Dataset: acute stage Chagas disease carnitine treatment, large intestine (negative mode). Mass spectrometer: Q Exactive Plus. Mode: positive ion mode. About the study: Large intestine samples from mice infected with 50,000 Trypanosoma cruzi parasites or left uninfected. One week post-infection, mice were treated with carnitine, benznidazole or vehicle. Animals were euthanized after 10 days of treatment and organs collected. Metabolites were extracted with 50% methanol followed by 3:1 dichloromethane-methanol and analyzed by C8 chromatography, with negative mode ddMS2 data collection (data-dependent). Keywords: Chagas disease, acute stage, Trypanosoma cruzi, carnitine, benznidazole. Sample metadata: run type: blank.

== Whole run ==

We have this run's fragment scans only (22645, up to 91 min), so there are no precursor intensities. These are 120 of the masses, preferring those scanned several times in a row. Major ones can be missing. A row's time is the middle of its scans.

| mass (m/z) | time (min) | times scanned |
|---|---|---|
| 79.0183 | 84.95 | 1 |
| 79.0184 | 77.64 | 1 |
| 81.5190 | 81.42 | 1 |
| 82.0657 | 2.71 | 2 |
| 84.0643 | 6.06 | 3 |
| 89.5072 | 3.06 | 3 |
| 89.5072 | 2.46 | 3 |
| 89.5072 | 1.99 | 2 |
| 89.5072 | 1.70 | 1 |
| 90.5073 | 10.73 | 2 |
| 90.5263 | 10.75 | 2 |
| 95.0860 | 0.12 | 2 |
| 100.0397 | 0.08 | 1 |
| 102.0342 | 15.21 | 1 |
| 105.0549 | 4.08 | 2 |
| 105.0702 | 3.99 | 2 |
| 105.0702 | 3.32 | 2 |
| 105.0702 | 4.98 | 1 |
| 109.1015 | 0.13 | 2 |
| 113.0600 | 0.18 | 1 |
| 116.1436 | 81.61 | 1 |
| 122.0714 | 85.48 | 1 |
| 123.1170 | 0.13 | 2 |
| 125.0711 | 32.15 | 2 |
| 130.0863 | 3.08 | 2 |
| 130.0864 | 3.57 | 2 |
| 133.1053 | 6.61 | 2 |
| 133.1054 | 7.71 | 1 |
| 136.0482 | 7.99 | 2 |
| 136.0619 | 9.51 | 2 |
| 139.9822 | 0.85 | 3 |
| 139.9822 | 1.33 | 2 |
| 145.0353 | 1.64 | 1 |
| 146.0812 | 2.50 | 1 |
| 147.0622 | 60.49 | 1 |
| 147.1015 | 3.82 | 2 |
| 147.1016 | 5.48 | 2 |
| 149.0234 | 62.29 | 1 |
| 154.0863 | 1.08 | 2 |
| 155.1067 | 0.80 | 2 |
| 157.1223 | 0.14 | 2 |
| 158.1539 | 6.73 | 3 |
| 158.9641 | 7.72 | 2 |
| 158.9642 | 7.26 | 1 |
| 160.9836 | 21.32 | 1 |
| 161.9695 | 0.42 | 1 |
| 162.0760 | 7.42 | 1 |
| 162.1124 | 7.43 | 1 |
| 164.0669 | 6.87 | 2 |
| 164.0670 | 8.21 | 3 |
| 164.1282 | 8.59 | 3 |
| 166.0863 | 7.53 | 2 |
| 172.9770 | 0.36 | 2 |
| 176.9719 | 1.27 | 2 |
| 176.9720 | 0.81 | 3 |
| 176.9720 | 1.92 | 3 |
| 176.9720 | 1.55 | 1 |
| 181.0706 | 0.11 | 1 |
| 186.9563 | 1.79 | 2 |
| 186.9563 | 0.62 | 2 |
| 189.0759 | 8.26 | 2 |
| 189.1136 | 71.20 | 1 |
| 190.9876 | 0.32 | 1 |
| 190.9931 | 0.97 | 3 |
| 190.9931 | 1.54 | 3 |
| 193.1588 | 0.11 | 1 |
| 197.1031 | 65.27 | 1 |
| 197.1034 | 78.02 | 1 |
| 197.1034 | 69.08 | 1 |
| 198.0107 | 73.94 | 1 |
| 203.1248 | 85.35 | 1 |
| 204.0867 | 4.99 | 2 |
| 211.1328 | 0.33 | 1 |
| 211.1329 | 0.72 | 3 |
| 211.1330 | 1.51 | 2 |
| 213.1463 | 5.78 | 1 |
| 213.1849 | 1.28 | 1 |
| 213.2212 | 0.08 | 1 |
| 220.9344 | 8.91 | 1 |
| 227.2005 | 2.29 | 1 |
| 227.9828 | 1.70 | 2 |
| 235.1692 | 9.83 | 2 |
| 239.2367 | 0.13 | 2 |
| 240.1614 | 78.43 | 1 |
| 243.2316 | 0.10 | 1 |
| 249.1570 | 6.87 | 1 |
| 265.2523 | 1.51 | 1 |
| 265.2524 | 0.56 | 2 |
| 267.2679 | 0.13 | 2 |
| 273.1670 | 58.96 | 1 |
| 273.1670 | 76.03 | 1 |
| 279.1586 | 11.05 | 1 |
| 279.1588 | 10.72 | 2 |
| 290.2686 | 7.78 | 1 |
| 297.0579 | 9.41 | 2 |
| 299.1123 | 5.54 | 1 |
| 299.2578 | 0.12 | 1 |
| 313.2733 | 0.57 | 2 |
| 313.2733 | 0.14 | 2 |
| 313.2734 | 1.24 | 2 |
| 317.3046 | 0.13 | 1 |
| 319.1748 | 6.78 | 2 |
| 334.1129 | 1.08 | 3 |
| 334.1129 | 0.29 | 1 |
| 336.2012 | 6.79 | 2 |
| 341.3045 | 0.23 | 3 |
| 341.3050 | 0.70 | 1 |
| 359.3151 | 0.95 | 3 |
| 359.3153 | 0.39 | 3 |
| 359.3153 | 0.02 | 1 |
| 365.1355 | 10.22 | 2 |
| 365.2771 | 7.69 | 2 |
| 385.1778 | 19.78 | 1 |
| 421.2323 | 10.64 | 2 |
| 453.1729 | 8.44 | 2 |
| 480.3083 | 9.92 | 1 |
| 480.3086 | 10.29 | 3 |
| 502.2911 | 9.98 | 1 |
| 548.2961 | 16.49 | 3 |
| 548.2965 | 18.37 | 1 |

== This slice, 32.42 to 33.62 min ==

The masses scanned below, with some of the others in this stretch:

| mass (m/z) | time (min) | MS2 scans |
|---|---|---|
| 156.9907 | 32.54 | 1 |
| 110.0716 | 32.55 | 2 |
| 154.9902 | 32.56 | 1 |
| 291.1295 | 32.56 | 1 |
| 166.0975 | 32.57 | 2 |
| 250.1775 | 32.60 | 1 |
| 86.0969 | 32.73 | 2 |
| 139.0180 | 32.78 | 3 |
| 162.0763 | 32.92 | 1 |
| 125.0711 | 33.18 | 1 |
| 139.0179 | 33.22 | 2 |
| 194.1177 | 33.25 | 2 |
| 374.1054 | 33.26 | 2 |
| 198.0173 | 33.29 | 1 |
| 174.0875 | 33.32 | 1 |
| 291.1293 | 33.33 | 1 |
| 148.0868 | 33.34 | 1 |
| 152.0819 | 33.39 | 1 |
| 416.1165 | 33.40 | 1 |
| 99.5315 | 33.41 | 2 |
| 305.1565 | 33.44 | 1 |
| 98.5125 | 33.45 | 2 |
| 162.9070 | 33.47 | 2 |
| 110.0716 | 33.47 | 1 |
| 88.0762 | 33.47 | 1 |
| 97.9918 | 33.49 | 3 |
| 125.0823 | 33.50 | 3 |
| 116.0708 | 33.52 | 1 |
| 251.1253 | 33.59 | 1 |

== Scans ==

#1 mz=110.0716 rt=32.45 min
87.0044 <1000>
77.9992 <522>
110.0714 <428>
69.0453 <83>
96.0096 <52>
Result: Ion C5H8N3+, likely [M+H]+ of C5H7N3; structure open. Some main peaks are unassigned, so the spectrum may be mixed.

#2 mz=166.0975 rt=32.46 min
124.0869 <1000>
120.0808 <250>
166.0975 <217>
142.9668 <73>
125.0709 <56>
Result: Ion C8H12N3O+, likely [M+H]+ of C8H11N3O; structure open.
Peaks:
- m/z 166.0975 C8H12N3O+ precursor
- m/z 125.0709 C6H9N2O+
- m/z 124.0869 C6H10N3+

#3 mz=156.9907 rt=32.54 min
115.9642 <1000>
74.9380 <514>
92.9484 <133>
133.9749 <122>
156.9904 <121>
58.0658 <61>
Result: Likely inorganic or metal-containing ion.

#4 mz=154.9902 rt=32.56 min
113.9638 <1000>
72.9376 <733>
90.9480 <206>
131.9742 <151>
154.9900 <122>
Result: Likely inorganic or metal-containing ion.

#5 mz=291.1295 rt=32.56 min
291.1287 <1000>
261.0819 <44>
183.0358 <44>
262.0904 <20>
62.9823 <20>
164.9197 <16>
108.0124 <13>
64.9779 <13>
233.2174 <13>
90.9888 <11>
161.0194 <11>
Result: Tentative composition C20H20P+. This spectrum alone may not be enough to confirm it.
Peaks:
- m/z 291.1287 C20H20P+ precursor
- m/z 262.0904 C18H15P+•
- m/z 261.0819 C18H14P+
- m/z 183.0358 C12H8P+
- m/z 108.0124 C6H5P+•
Chance of each structure for C20H20P [M]+:
- Ethyltriphenylphosphonium, CC[P+](c1ccccc1)(c1ccccc1)c1ccccc1 (52%)
- something else (48%)

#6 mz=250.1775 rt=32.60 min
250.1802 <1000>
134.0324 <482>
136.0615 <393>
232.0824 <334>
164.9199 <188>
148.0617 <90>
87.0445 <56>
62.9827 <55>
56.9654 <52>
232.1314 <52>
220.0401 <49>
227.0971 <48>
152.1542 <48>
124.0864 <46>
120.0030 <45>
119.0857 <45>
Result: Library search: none. Formula: undetermined. Small ions: 148.0617 C6H6N5+, 136.0615 C5H6N5+, 87.0445 C4H7O2+. Possible markers: 136.0615 (protonated adenine).

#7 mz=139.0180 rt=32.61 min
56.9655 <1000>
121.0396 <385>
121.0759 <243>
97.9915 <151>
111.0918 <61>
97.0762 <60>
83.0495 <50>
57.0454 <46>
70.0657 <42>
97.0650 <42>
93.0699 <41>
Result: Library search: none. Formula: undetermined.

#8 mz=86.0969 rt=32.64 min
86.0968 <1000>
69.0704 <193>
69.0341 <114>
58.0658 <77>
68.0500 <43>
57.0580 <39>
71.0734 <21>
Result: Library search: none. Formula: undetermined. Neutral losses: NH3 to 69.0704, C2H4 to 58.0658.

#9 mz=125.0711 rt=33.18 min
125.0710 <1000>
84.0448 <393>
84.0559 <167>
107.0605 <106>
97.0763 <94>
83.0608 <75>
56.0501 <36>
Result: Composition C6H9N2O+; not identified further. Class: Diazines.
Peaks:
- m/z 125.0710 C6H9N2O+ precursor
- m/z 107.0605 C6H7N2+
- m/z 97.0763 C5H9N2+
- m/z 84.0448 C4H6NO+
- m/z 83.0608 C4H7N2+
- m/z 56.0501 C3H6N+

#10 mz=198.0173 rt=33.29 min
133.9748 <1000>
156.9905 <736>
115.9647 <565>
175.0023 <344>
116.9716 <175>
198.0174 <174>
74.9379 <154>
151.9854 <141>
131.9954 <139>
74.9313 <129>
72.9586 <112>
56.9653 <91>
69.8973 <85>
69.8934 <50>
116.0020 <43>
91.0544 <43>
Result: Likely inorganic or metal-containing ion.

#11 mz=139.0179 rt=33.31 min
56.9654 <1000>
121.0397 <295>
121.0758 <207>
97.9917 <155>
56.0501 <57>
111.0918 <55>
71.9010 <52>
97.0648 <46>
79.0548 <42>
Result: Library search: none. Formula: undetermined.

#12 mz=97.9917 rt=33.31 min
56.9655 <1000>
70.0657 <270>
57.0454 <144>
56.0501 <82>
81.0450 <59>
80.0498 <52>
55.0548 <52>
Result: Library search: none. Formula: undetermined.

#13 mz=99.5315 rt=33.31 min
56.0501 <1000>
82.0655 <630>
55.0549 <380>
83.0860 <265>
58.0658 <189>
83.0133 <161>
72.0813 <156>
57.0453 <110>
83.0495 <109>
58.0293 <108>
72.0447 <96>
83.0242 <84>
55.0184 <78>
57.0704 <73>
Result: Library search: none. Formula: undetermined.

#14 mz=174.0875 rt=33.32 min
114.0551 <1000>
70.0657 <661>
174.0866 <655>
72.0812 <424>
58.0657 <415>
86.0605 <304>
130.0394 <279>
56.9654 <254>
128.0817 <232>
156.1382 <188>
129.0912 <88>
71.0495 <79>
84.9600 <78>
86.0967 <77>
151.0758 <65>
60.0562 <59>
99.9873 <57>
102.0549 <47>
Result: Tentative composition C6H12N3O3+. This spectrum alone may not be enough to confirm it.
Peaks:
- m/z 174.0866 C6H12N3O3+ precursor
- m/z 128.0817 C5H10N3O+
- m/z 114.0551 C5H8NO2+
- m/z 102.0549 C4H8NO2+
- m/z 86.0967 C5H12N+
- m/z 86.0605 C4H8NO+
- m/z 72.0812 C4H10N+
- m/z 71.0495 C4H7O+
- m/z 70.0657 C4H8N+
- m/z 58.0657 C3H8N+
Chance of each structure for C6H11N3O3 [M+H]+:
- 2-oxoarginine, N=C(N)NCCCC(=O)C(=O)O (16%)
- 5-(hydrazinylmethylideneamino)-2-oxopentanoic acid, NN=CNCCCC(=O)C(=O)O (4%)
- something else (80%)

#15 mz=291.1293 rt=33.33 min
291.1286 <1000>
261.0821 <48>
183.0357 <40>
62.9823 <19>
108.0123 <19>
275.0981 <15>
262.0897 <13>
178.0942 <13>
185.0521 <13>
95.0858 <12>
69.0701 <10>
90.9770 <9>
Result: Tentatively Ethyltriphenylphosphonium, CC[P+](c1ccccc1)(c1ccccc1)c1ccccc1 or a related isomer (C20H20P, [M]+). Class: Benzene and substituted derivatives.
Peaks:
- m/z 291.1286 C20H20P+ precursor
- m/z 275.0981 C19H16P+
- m/z 262.0897 C18H15P+•
- m/z 261.0821 C18H14P+
- m/z 185.0521 C12H10P+
- m/z 183.0357 C12H8P+
- m/z 108.0123 C6H5P+•
Chance of each structure for C20H20P [M]+:
- Ethyltriphenylphosphonium, CC[P+](c1ccccc1)(c1ccccc1)c1ccccc1 (45%)
- something else (55%)

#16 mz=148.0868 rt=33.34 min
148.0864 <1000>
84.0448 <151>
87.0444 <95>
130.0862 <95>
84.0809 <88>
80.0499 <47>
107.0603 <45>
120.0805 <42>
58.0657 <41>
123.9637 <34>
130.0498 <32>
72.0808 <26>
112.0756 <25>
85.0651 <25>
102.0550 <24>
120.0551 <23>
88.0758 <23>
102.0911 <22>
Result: Tentative composition C8H10N3+.

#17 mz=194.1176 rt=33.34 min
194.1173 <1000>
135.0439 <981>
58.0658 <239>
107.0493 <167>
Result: Tentatively (4-carboxyphenyl)methyl-trimethylazanium, C[N+](C)(C)Cc1ccc(C(=O)O)cc1 (C11H16NO2, [M]+).
Peaks:
- m/z 194.1173 C11H16NO2+ precursor
- m/z 135.0439 C8H7O2+
- m/z 107.0493 C7H7O+
- m/z 58.0658 C3H8N+
Chance of each structure for C11H16NO2 [M]+:
- (4-carboxyphenyl)methyl-trimethylazanium, C[N+](C)(C)Cc1ccc(C(=O)O)cc1 (58%)
- (3-carboxyphenyl)methyl-trimethylazanium, C[N+](C)(C)Cc1cccc(C(=O)O)c1 (6%)
- something else (36%)

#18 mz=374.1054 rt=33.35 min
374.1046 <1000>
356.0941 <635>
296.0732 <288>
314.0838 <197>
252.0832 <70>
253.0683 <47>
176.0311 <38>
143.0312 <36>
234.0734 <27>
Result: Ion C13H21NNaO10+, likely [M+Na]+ of C13H21NO10; structure open.

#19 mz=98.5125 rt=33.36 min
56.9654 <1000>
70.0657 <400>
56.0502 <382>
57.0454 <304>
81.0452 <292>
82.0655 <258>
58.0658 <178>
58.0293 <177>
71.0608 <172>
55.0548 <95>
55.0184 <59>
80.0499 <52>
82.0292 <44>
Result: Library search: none. Formula: undetermined.

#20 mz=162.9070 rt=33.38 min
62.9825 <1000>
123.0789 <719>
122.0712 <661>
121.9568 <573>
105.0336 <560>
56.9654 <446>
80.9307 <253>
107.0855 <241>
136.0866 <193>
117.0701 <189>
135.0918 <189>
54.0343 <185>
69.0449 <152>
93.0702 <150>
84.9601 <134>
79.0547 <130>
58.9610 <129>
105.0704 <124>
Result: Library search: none. Formula: undetermined.

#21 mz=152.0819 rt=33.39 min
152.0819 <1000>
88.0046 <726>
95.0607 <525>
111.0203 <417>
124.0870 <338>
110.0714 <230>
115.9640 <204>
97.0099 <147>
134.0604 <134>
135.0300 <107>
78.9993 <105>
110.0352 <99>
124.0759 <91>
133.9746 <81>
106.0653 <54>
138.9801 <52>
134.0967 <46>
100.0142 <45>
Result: Tentative composition C7H10N3O+.

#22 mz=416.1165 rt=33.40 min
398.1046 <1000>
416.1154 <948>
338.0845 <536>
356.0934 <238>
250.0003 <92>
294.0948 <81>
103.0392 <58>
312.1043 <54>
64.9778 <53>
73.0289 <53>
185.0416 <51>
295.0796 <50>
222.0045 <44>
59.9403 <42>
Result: Ion C15H23NNaO11+, likely [M+Na]+ of C15H23NO11; structure open.

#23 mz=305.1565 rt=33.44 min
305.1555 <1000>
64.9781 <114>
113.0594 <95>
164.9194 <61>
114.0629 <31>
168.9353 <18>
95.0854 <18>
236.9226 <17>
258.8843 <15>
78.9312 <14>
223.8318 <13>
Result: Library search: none. Formula: undetermined. Small ions: 113.0594 C6H9O2+, 95.0854 C7H11+.

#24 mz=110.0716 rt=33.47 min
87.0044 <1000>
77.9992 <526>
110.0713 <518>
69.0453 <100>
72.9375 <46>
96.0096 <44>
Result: Ion C5H8N3+, likely [M+H]+ of C5H7N3; structure open. Some main peaks are unassigned, so the spectrum may be mixed.

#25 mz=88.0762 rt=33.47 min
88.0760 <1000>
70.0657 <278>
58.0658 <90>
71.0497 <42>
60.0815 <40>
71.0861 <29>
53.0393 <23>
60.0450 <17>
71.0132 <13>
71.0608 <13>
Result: Ion C4H10NO+, likely [M+H]+ of C4H9NO; structure open.
Peaks:
- m/z 88.0760 C4H10NO+ precursor
- m/z 71.0497 C4H7O+
- m/z 70.0657 C4H8N+
- m/z 60.0815 C3H10N+
- m/z 60.0450 C2H6NO+
- m/z 58.0658 C3H8N+
- m/z 53.0393 C4H5+
Chance of each structure for C4H9NO [M+H]+:
- 2-methylazetidin-2-ol, CC1(O)CCN1 (7%)
- 3-aminobut-3-en-2-ol, C=C(N)C(C)O (5%)
- 1-imino-2-methylpropan-2-ol, CC(C)(O)C=N (3%)
- something else (85%)

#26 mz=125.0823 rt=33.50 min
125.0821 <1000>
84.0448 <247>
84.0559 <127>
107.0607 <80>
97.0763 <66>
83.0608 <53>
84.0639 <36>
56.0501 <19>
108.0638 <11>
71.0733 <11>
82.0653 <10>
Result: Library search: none. Formula: undetermined. Small ions: 97.0763 C5H9N2+, 84.0559 C3H6N3+, 84.0448 C4H6NO+, 83.0608 C4H7N2+. Possible markers: 84.0448 (glutamate or glutamine fragment).

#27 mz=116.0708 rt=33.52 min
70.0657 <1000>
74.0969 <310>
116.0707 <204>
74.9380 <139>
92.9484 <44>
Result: [M+H]+ of C5H9NO2, probably Proline, O=C(O)C1CCCN1. Class: Carboxylic acids and derivatives.
Peaks:
- m/z 116.0707 C5H10NO2+ precursor
- m/z 70.0657 C4H8N+ pyrrolinium (proline/pyrrolidine immonium)
Chance of each structure for C5H9NO2 [M+H]+:
- Proline, O=C(O)C1CCCN1 (81%)
- 2-(prop-1-enylamino)acetic acid, CC=CNCC(=O)O (3%)
- something else (16%)

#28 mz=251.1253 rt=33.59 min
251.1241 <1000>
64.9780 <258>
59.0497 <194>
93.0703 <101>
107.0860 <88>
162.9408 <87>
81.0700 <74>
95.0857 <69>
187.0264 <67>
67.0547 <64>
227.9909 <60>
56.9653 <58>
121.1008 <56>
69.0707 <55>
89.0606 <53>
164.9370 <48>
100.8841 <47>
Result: Tentative composition C12H20NaO4+. This spectrum alone may not be enough to confirm it.
Peaks:
- m/z 251.1241 C12H20NaO4+ precursor
- m/z 121.1008 C9H13+
- m/z 107.0860 C8H11+
- m/z 95.0857 C7H11+
- m/z 93.0703 C7H9+
- m/z 89.0606 C4H9O2+
- m/z 81.0700 C6H9+
- m/z 69.0707 C5H9+
- m/z 67.0547 C5H7+
- m/z 59.0497 C3H7O+

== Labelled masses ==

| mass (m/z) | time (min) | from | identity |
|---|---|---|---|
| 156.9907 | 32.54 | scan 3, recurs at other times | probably an inorganic or metal-containing ion (perhaps background, or a peak's tail) |
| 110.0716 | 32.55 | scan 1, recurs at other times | probably C5H7N3 [M+H]+ (the spectrum may be mixed) (perhaps background, or a peak's tail) |
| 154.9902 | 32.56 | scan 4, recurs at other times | probably an inorganic or metal-containing ion (perhaps background, or a peak's tail) |
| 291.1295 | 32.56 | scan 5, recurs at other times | tentatively C20H20P+ (perhaps background, or a peak's tail) |
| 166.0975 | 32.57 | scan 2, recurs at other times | probably C8H11N3O [M+H]+ (perhaps background, or a peak's tail) |
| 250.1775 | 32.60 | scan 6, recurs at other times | unknown (perhaps background, or a peak's tail) |
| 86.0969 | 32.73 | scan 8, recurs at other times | unknown (perhaps background, or a peak's tail) |
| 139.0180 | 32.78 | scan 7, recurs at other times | unknown (perhaps background, or a peak's tail) |
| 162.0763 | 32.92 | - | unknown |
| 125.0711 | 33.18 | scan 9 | C6H9N2O+ |
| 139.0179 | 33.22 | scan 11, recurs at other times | unknown (perhaps background, or a peak's tail) |
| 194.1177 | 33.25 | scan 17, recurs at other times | tentatively (4-carboxyphenyl)methyl-trimethylazanium, C11H16NO2 [M]+, usually a lab contaminant (perhaps background, or a peak's tail) |
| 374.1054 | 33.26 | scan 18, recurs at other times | probably C13H21NO10 [M+Na]+ (perhaps background, or a peak's tail) |
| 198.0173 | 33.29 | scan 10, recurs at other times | probably an inorganic or metal-containing ion (perhaps background, or a peak's tail) |
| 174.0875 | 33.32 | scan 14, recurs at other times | tentatively C6H12N3O3+ (perhaps background, or a peak's tail) |
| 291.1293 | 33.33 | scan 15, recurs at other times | tentatively Ethyltriphenylphosphonium or an isomer, C20H20P [M]+, usually a lab contaminant (perhaps background, or a peak's tail) |
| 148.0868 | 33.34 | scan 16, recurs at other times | tentatively C8H10N3+ (perhaps background, or a peak's tail) |
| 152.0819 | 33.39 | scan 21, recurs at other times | tentatively C7H10N3O+ (perhaps background, or a peak's tail) |
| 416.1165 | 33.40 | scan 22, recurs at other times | probably C15H23NO11 [M+Na]+ (perhaps background, or a peak's tail) |
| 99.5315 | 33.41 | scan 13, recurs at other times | unknown (perhaps background, or a peak's tail) |
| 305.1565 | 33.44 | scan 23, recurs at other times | unknown (perhaps background, or a peak's tail) |
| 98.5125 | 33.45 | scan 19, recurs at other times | unknown (perhaps background, or a peak's tail) |
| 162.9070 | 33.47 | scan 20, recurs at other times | unknown (perhaps background, or a peak's tail) |
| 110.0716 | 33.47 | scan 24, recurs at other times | probably C5H7N3 [M+H]+ (the spectrum may be mixed) (perhaps background, or a peak's tail) |
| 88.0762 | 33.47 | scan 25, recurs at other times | probably C4H9NO [M+H]+ (perhaps background, or a peak's tail) |
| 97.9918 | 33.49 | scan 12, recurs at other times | unknown (perhaps background, or a peak's tail) |
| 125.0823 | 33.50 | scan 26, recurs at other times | unknown (perhaps background, or a peak's tail) |
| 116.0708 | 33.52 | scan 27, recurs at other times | likely Proline, C5H9NO2 [M+H]+ (perhaps background, or a peak's tail) |
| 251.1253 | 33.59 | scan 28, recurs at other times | tentatively C12H20NaO4+ (perhaps background, or a peak's tail) |